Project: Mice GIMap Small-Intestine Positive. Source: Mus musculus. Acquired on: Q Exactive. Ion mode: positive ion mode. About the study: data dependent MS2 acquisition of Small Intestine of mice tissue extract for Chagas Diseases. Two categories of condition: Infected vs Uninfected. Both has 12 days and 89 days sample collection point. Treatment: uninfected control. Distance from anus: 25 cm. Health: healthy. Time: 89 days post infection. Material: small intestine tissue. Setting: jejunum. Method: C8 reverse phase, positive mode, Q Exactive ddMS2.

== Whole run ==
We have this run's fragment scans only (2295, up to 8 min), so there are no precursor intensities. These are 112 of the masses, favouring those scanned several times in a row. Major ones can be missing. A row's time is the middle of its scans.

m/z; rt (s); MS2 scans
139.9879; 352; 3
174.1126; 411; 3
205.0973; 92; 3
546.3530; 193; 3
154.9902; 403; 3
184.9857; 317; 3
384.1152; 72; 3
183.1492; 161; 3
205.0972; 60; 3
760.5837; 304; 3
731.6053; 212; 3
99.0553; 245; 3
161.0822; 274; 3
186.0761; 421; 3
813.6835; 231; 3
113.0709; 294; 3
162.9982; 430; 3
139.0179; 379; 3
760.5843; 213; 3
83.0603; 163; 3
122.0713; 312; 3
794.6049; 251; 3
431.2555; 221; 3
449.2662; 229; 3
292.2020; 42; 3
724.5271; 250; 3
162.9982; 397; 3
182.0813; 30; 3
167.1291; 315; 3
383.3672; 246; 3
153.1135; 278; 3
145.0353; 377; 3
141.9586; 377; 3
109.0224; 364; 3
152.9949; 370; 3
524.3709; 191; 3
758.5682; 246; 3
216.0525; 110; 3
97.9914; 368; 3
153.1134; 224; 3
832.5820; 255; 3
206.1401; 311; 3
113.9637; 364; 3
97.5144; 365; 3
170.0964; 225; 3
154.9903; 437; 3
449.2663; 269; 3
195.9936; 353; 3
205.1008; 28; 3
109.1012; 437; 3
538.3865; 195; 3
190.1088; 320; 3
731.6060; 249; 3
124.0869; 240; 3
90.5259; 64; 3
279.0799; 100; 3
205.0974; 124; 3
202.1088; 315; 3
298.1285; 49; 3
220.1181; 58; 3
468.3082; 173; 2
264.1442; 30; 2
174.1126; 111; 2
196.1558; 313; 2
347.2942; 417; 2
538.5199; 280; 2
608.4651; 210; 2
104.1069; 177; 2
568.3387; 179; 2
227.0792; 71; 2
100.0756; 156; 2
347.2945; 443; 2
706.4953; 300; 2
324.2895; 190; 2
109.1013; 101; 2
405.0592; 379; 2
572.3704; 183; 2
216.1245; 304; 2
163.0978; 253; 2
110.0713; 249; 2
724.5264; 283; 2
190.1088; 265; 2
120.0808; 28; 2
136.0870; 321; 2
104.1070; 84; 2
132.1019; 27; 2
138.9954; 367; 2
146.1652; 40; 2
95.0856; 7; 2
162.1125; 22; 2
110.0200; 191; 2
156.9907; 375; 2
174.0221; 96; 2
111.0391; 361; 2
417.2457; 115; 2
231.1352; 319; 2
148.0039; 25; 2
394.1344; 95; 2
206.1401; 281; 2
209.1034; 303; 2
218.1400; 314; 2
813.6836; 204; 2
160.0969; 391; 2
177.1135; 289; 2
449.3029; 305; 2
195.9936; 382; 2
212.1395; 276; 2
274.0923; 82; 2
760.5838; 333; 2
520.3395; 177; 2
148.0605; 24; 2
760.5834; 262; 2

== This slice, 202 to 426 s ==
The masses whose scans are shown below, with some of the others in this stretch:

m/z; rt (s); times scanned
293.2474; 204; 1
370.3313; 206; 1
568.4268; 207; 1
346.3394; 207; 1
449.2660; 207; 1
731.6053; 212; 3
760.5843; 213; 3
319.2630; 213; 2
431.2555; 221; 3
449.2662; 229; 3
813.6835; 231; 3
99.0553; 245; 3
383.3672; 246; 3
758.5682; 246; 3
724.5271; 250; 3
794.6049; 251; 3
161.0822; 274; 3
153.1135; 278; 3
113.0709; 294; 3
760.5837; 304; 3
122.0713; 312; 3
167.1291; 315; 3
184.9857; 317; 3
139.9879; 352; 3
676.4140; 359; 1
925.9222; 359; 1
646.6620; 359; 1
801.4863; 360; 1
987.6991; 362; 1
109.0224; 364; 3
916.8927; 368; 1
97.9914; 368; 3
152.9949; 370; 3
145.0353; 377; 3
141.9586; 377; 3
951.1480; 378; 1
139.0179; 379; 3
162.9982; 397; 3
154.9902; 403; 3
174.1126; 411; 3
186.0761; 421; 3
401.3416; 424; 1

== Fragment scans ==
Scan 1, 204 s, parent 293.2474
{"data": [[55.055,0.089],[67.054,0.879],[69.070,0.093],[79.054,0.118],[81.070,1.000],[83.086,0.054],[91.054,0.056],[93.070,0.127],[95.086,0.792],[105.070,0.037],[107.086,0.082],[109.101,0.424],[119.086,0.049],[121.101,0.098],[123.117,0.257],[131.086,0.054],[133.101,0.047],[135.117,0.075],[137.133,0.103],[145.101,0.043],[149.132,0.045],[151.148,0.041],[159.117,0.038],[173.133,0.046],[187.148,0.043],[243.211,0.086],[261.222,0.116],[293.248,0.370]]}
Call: Tentatively the lipid FA 18:3 methyl ester (C19H32O2, [M+H]+). Confidence 0.84.
Annotated peaks:
- 293.248 precursor
- 261.222 C18H29O+ (loss of CH4O)
- 243.211 C18H27+
- 151.148 C11H19+
- 149.132 C11H17+
- 145.101 C11H13+
- 137.133 C10H17+
- 135.117 C10H15+
- 133.101 C10H13+
- 131.086 C10H11+
- 123.117 C9H15+
- 121.101 C9H13+
- 119.086 C9H11+
- 109.101 C8H13+
- 107.086 C8H11+
- 95.086 C7H11+
- 93.070 C7H9+
- 91.054 C7H7+
- 83.086 C6H11+
- 81.070 C6H9+
- 79.054 C6H7+
- 69.070 C5H9+
- 67.054 C5H7+
- 55.055 C4H7+

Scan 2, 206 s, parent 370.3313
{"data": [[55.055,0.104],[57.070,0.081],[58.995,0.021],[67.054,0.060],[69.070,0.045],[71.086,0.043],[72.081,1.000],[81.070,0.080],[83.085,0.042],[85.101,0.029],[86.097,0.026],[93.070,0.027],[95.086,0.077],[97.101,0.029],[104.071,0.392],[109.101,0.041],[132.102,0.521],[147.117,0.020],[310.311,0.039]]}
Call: [M+H]+ of C22H43NO3; a weak lead is 2-(heptadecanoylamino)pentanoic acid, CCCCCCCCCCCCCCCCC(=O)NC(CCC)C(=O)O or something close to it. Confidence 0.52. Class: Carboxylic acids and derivatives.
Annotated peaks:
- 132.102 C6H14NO2+
- 109.101 C8H13+
- 104.071 C4H10NO2+
- 95.086 C7H11+
- 83.085 C6H11+
- 81.070 C6H9+
- 72.081 C4H10N+
- 71.086 C5H11+
- 69.070 C5H9+
- 67.054 C5H7+
- 57.070 C4H9+
- 55.055 C4H7+
Chance of each structure for C22H43NO3 [M+H]+:
- 2-(heptadecanoylamino)pentanoic acid, CCCCCCCCCCCCCCCCC(=O)NC(CCC)C(=O)O, p=11%
- not listed, p=89%

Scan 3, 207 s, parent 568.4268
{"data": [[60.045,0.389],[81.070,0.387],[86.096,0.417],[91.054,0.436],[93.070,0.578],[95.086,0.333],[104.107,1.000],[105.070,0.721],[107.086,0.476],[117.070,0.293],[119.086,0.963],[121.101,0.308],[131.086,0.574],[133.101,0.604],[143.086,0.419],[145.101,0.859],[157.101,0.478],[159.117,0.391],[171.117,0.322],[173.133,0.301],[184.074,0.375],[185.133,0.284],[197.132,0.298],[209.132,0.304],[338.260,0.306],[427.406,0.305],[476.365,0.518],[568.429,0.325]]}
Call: Precursor loses C2H8NO4P to 427.406. Fragments with one fitting formula: 173.133 C13H17+, 171.117 C13H15+, 159.117 C12H15+, 157.101 C12H13+, 145.101 C11H13+, 143.086 C11H11+, 133.101 C10H13+, 131.086 C10H11+, 121.101 C9H13+, 119.086 C9H11+, 117.070 C9H9+, 107.086 C8H11+, 105.070 C8H9+, 104.107 C5H14NO+, 95.086 C7H11+, 93.070 C7H9+, 91.054 C7H7+, 86.096 C5H12N+, 81.070 C6H9+, 60.045 C2H6NO+. Commonly read as 104.107 (choline), 91.054 (benzyl or tropylium), though other structures fit. Tentative formulas, best first: C38H54N3O+ 0.11. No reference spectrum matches.

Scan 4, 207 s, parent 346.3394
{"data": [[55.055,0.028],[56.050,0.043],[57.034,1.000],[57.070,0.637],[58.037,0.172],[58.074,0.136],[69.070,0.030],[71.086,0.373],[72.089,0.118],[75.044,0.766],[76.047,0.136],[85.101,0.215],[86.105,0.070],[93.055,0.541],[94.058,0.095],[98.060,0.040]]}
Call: Probably MG O-18:0, C21H44O3, as [M+H]+. What was isolated is the M+1 isotope of that ion. Confidence 0.81.

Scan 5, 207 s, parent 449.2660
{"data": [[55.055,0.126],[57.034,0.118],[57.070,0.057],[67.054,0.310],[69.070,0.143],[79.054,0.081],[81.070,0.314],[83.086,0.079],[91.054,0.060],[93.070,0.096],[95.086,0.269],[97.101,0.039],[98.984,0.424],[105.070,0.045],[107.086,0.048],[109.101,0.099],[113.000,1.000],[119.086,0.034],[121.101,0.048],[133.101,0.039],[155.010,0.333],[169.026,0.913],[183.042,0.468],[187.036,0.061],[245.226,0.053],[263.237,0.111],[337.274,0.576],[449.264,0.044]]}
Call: Likely formula C22H41O7P ([M+H]+, ion C22H42O7P+). Confidence 0.82.
Annotated peaks:
- 449.264 precursor
- 337.274 C21H37O3+
- 263.237 C18H31O+
- 245.226 C18H29+
- 187.036 C4H12O6P+
- 183.042 C5H12O5P+
- 169.026 C4H10O5P+
- 155.010 C3H8O5P+
- 121.101 C9H13+
- 113.000 CH6O4P+
- 109.101 C8H13+
- 107.086 C8H11+
- 105.070 C8H9+
- 98.984 H4O4P+
- 95.086 C7H11+
- 93.070 C7H9+
- 91.054 C7H7+
- 83.086 C6H11+
- 81.070 C6H9+
- 79.054 C6H7+
- 69.070 C5H9+
- 67.054 C5H7+
- 57.070 C4H9+
- 57.034 C3H5O+
- 55.055 C4H7+
Chance of each structure for C22H41O7P [M+H]+:
- CCCCCC=CCC=CCCCCCCCC(=O)OCC(O)COP(=O)(O)OC, p=44%
- CCCCCC=CCC=CCCCCCCCC(=O)OC(CO)COP(=O)(O)OC (in silico), p=5%
- not listed, p=51%

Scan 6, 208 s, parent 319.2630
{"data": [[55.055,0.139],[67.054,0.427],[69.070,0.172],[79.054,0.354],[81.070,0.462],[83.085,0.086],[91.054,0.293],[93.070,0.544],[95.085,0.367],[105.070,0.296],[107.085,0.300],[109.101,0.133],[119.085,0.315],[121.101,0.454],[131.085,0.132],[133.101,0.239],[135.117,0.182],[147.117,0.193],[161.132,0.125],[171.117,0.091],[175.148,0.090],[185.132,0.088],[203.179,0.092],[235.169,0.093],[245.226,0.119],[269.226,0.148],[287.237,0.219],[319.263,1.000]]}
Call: Tentatively the lipid FA 20:3;O methyl ester (C21H36O3, [M+H-H2O]+). Confidence 0.74.
Annotated peaks:
- 319.263 precursor
- 287.237 C20H31O+ (loss of CH4O)
- 269.226 C20H29+
- 245.226 C18H29+ (loss of C3H6O2)
- 235.169 C15H23O2+ (loss of C6H12)
- 203.179 C15H23+
- 175.148 C13H19+
- 171.117 C13H15+
- 161.132 C12H17+
- 147.117 C11H15+
- 135.117 C10H15+
- 133.101 C10H13+
- 131.085 C10H11+
- 121.101 C9H13+
- 119.085 C9H11+
- 109.101 C8H13+
- 107.085 C8H11+
- 105.070 C8H9+
- 95.085 C7H11+
- 93.070 C7H9+
- 91.054 C7H7+
- 83.085 C6H11+
- 81.070 C6H9+
- 79.054 C6H7+
- 69.070 C5H9+
- 67.054 C5H7+
- 55.055 C4H7+

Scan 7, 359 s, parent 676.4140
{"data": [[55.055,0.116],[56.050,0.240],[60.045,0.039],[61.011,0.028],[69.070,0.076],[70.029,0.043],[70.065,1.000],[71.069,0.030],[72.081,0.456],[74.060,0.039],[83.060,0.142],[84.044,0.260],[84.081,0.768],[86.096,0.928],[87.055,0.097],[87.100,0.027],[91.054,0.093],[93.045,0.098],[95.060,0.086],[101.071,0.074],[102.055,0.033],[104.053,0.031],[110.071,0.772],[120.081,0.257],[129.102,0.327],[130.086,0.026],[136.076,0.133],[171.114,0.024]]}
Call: Fragments with one fitting formula: 136.076 C8H10NO+, 129.102 C6H13N2O+, 120.081 C8H10N+, 110.071 C5H8N3+, 101.071 C4H9N2O+, 95.060 C5H7N2+, 93.045 C5H5N2+, 91.054 C7H7+, 87.055 C3H7N2O+, 86.096 C5H12N+, 84.081 C5H10N+, 84.044 C4H6NO+, 83.060 C4H7N2+, 72.081 C4H10N+, 70.065 C4H8N+, 69.070 C5H9+, 56.050 C3H6N+, 55.055 C4H7+. Commonly read as 120.081 (phenylalanine immonium), 110.071 (histidine immonium), 86.096 (leucine or isoleucine immonium), though other structures fit. Tentative formulas, best first: C34H59N3NaO9+ 0.10. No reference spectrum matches.

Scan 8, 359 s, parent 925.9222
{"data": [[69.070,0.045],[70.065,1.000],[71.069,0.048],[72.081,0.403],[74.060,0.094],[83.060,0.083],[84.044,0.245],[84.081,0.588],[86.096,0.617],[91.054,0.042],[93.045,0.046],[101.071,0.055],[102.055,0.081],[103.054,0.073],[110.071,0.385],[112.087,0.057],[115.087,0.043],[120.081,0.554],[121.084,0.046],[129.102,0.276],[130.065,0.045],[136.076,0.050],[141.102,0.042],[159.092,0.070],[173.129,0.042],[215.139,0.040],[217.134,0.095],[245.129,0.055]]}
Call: Fragments with one fitting formula: 159.092 C10H11N2+, 136.076 C8H10NO+, 129.102 C6H13N2O+, 120.081 C8H10N+, 112.087 C5H10N3+, 110.071 C5H8N3+, 103.054 C8H7+, 102.055 C4H8NO2+, 101.071 C4H9N2O+, 86.096 C5H12N+, 84.081 C5H10N+, 84.044 C4H6NO+, 83.060 C4H7N2+, 74.060 C3H8NO+, 72.081 C4H10N+, 70.065 C4H8N+. Commonly read as 120.081 (phenylalanine immonium), 110.071 (histidine immonium), 86.096 (leucine or isoleucine immonium), though other structures fit. Formula: undetermined. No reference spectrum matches.

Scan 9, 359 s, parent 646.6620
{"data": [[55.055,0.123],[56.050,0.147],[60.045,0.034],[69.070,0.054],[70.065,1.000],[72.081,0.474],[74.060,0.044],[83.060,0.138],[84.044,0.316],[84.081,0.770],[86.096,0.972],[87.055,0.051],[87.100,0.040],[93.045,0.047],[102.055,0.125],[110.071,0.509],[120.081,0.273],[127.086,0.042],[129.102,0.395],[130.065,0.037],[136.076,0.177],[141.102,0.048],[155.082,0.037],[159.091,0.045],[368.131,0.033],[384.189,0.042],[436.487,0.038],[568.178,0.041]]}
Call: Fragments with one fitting formula: 136.076 C8H10NO+, 129.102 C6H13N2O+, 120.081 C8H10N+, 110.071 C5H8N3+, 102.055 C4H8NO2+, 87.055 C3H7N2O+, 86.096 C5H12N+, 84.081 C5H10N+, 84.044 C4H6NO+, 83.060 C4H7N2+, 72.081 C4H10N+, 70.065 C4H8N+, 69.070 C5H9+, 56.050 C3H6N+, 55.055 C4H7+. Commonly read as 136.076 (tyrosine immonium), 120.081 (phenylalanine immonium), 110.071 (histidine immonium), though other structures fit. Tentative formulas, best first: C42H84N3O+ 0.12. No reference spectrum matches.

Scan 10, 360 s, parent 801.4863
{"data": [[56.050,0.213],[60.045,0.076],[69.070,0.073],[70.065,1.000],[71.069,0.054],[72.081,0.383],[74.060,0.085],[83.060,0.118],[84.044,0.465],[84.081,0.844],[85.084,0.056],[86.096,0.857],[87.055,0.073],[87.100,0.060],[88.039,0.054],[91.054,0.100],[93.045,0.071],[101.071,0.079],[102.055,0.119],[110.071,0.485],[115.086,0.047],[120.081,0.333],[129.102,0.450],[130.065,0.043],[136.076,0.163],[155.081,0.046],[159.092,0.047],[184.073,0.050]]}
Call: Fragments with one fitting formula: 136.076 C8H10NO+, 129.102 C6H13N2O+, 120.081 C8H10N+, 110.071 C5H8N3+, 102.055 C4H8NO2+, 101.071 C4H9N2O+, 93.045 C5H5N2+, 91.054 C7H7+, 88.039 C3H6NO2+, 87.055 C3H7N2O+, 86.096 C5H12N+, 84.081 C5H10N+, 84.044 C4H6NO+, 83.060 C4H7N2+, 74.060 C3H8NO+, 72.081 C4H10N+, 70.065 C4H8N+, 69.070 C5H9+, 60.045 C2H6NO+, 56.050 C3H6N+. Commonly read as 136.076 (tyrosine immonium), 120.081 (phenylalanine immonium), 110.071 (histidine immonium), though other structures fit. Formula: undetermined. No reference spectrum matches.

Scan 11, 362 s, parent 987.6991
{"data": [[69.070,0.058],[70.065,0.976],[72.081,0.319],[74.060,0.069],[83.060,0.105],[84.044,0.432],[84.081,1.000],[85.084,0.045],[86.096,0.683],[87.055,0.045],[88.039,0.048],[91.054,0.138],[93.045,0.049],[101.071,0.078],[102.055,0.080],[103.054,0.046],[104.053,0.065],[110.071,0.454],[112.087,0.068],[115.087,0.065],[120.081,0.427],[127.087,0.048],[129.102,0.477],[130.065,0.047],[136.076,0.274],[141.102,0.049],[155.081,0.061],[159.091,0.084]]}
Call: Fragments with one fitting formula: 159.091 C10H11N2+, 155.081 C7H11N2O2+, 136.076 C8H10NO+, 129.102 C6H13N2O+, 120.081 C8H10N+, 115.087 C5H11N2O+, 112.087 C5H10N3+, 110.071 C5H8N3+, 102.055 C4H8NO2+, 101.071 C4H9N2O+, 91.054 C7H7+, 86.096 C5H12N+, 84.081 C5H10N+, 84.044 C4H6NO+, 83.060 C4H7N2+, 74.060 C3H8NO+, 72.081 C4H10N+, 70.065 C4H8N+, 69.070 C5H9+. Commonly read as 136.076 (tyrosine immonium), 120.081 (phenylalanine immonium), 110.071 (histidine immonium), though other structures fit. Formula: undetermined. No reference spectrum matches.

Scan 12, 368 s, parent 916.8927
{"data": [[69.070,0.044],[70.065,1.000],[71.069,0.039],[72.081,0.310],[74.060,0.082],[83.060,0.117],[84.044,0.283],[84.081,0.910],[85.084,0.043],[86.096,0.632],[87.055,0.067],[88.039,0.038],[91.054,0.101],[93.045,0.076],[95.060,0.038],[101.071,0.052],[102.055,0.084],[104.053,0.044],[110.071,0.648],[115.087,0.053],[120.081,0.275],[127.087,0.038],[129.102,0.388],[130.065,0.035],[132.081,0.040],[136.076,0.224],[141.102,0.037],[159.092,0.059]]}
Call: Fragments with one fitting formula: 159.092 C10H11N2+, 136.076 C8H10NO+, 129.102 C6H13N2O+, 120.081 C8H10N+, 115.087 C5H11N2O+, 110.071 C5H8N3+, 102.055 C4H8NO2+, 101.071 C4H9N2O+, 93.045 C5H5N2+, 91.054 C7H7+, 87.055 C3H7N2O+, 86.096 C5H12N+, 84.081 C5H10N+, 84.044 C4H6NO+, 83.060 C4H7N2+, 74.060 C3H8NO+, 72.081 C4H10N+, 70.065 C4H8N+. Commonly read as 136.076 (tyrosine immonium), 120.081 (phenylalanine immonium), 110.071 (histidine immonium), though other structures fit. Formula: undetermined. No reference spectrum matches.

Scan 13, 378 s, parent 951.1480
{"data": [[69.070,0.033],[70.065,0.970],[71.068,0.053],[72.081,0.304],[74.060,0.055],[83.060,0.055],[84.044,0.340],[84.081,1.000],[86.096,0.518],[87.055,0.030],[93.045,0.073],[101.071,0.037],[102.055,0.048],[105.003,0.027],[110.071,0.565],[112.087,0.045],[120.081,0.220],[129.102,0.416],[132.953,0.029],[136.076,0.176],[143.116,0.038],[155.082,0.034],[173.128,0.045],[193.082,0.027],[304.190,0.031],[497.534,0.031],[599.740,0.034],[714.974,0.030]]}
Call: Fragments with one fitting formula: 136.076 C8H10NO+, 129.102 C6H13N2O+, 120.081 C8H10N+, 110.071 C5H8N3+, 93.045 C5H5N2+, 86.096 C5H12N+, 84.081 C5H10N+, 84.044 C4H6NO+, 83.060 C4H7N2+, 74.060 C3H8NO+, 72.081 C4H10N+, 70.065 C4H8N+. Commonly read as 136.076 (tyrosine immonium), 120.081 (phenylalanine immonium), 110.071 (histidine immonium), though other structures fit. Formula: undetermined. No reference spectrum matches.

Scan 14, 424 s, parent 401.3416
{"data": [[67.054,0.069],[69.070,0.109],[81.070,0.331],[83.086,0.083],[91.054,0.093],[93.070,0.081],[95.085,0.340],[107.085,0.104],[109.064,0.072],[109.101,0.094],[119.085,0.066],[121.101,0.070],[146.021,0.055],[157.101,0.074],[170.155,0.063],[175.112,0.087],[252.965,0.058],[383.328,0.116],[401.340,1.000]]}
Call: [M+H]+ of C27H44O2; a weak lead is 7-Oxocholesterol, CC(C)CCCC(C)C1CCC2C3C(=O)C=C4CC(O)CCC4(C)C3CCC12C or something close to it. Confidence 0.61. Class: Steroids and steroid derivatives.
Annotated peaks:
- 401.340 precursor
- 175.112 C12H15O+
- 157.101 C12H13+
- 121.101 C9H13+
- 119.085 C9H11+
- 109.101 C8H13+
- 109.064 C7H9O+
- 107.085 C8H11+
- 95.085 C7H11+
- 93.070 C7H9+
- 91.054 C7H7+
- 83.086 C6H11+
- 81.070 C6H9+
- 69.070 C5H9+
- 67.054 C5H7+

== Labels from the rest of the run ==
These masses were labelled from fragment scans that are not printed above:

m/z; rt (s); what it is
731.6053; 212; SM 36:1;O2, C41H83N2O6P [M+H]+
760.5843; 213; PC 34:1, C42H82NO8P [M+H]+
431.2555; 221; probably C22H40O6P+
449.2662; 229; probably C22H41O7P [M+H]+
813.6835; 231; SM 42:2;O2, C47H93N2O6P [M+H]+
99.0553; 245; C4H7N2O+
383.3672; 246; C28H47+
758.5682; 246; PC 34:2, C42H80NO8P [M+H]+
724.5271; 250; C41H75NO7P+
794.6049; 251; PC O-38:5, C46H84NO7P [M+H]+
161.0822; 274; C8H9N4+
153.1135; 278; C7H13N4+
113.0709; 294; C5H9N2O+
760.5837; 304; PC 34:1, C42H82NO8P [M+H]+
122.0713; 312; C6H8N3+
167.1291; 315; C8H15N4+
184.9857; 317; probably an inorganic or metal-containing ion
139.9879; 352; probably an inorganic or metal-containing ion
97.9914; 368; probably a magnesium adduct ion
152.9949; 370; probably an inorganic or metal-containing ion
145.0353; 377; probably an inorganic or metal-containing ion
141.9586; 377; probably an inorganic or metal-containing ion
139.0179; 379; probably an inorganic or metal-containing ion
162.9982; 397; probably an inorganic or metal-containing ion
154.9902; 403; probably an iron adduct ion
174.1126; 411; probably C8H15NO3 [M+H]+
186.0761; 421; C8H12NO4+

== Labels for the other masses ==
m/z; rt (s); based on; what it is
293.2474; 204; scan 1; tentatively FA 18:3 methyl ester, C19H32O2 [M+H]+
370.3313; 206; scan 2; tentatively 2-(heptadecanoylamino)pentanoic acid or an isomer, C22H43NO3 [M+H]+
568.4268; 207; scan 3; unassigned
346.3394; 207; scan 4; perhaps an isotope peak of C21H45O3+
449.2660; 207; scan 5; probably C22H41O7P [M+H]+
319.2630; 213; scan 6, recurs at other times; tentatively FA 20:3;O methyl ester, C21H36O3 [M+H-H2O]+ (perhaps background, or a peak's tail)
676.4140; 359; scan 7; unassigned
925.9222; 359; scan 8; unassigned
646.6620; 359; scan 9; unassigned
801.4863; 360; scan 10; unassigned
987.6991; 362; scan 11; unassigned
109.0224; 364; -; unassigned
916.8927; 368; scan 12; unassigned
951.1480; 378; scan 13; unassigned
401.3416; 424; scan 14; tentatively 7-Oxocholesterol or an isomer, C27H44O2 [M+H]+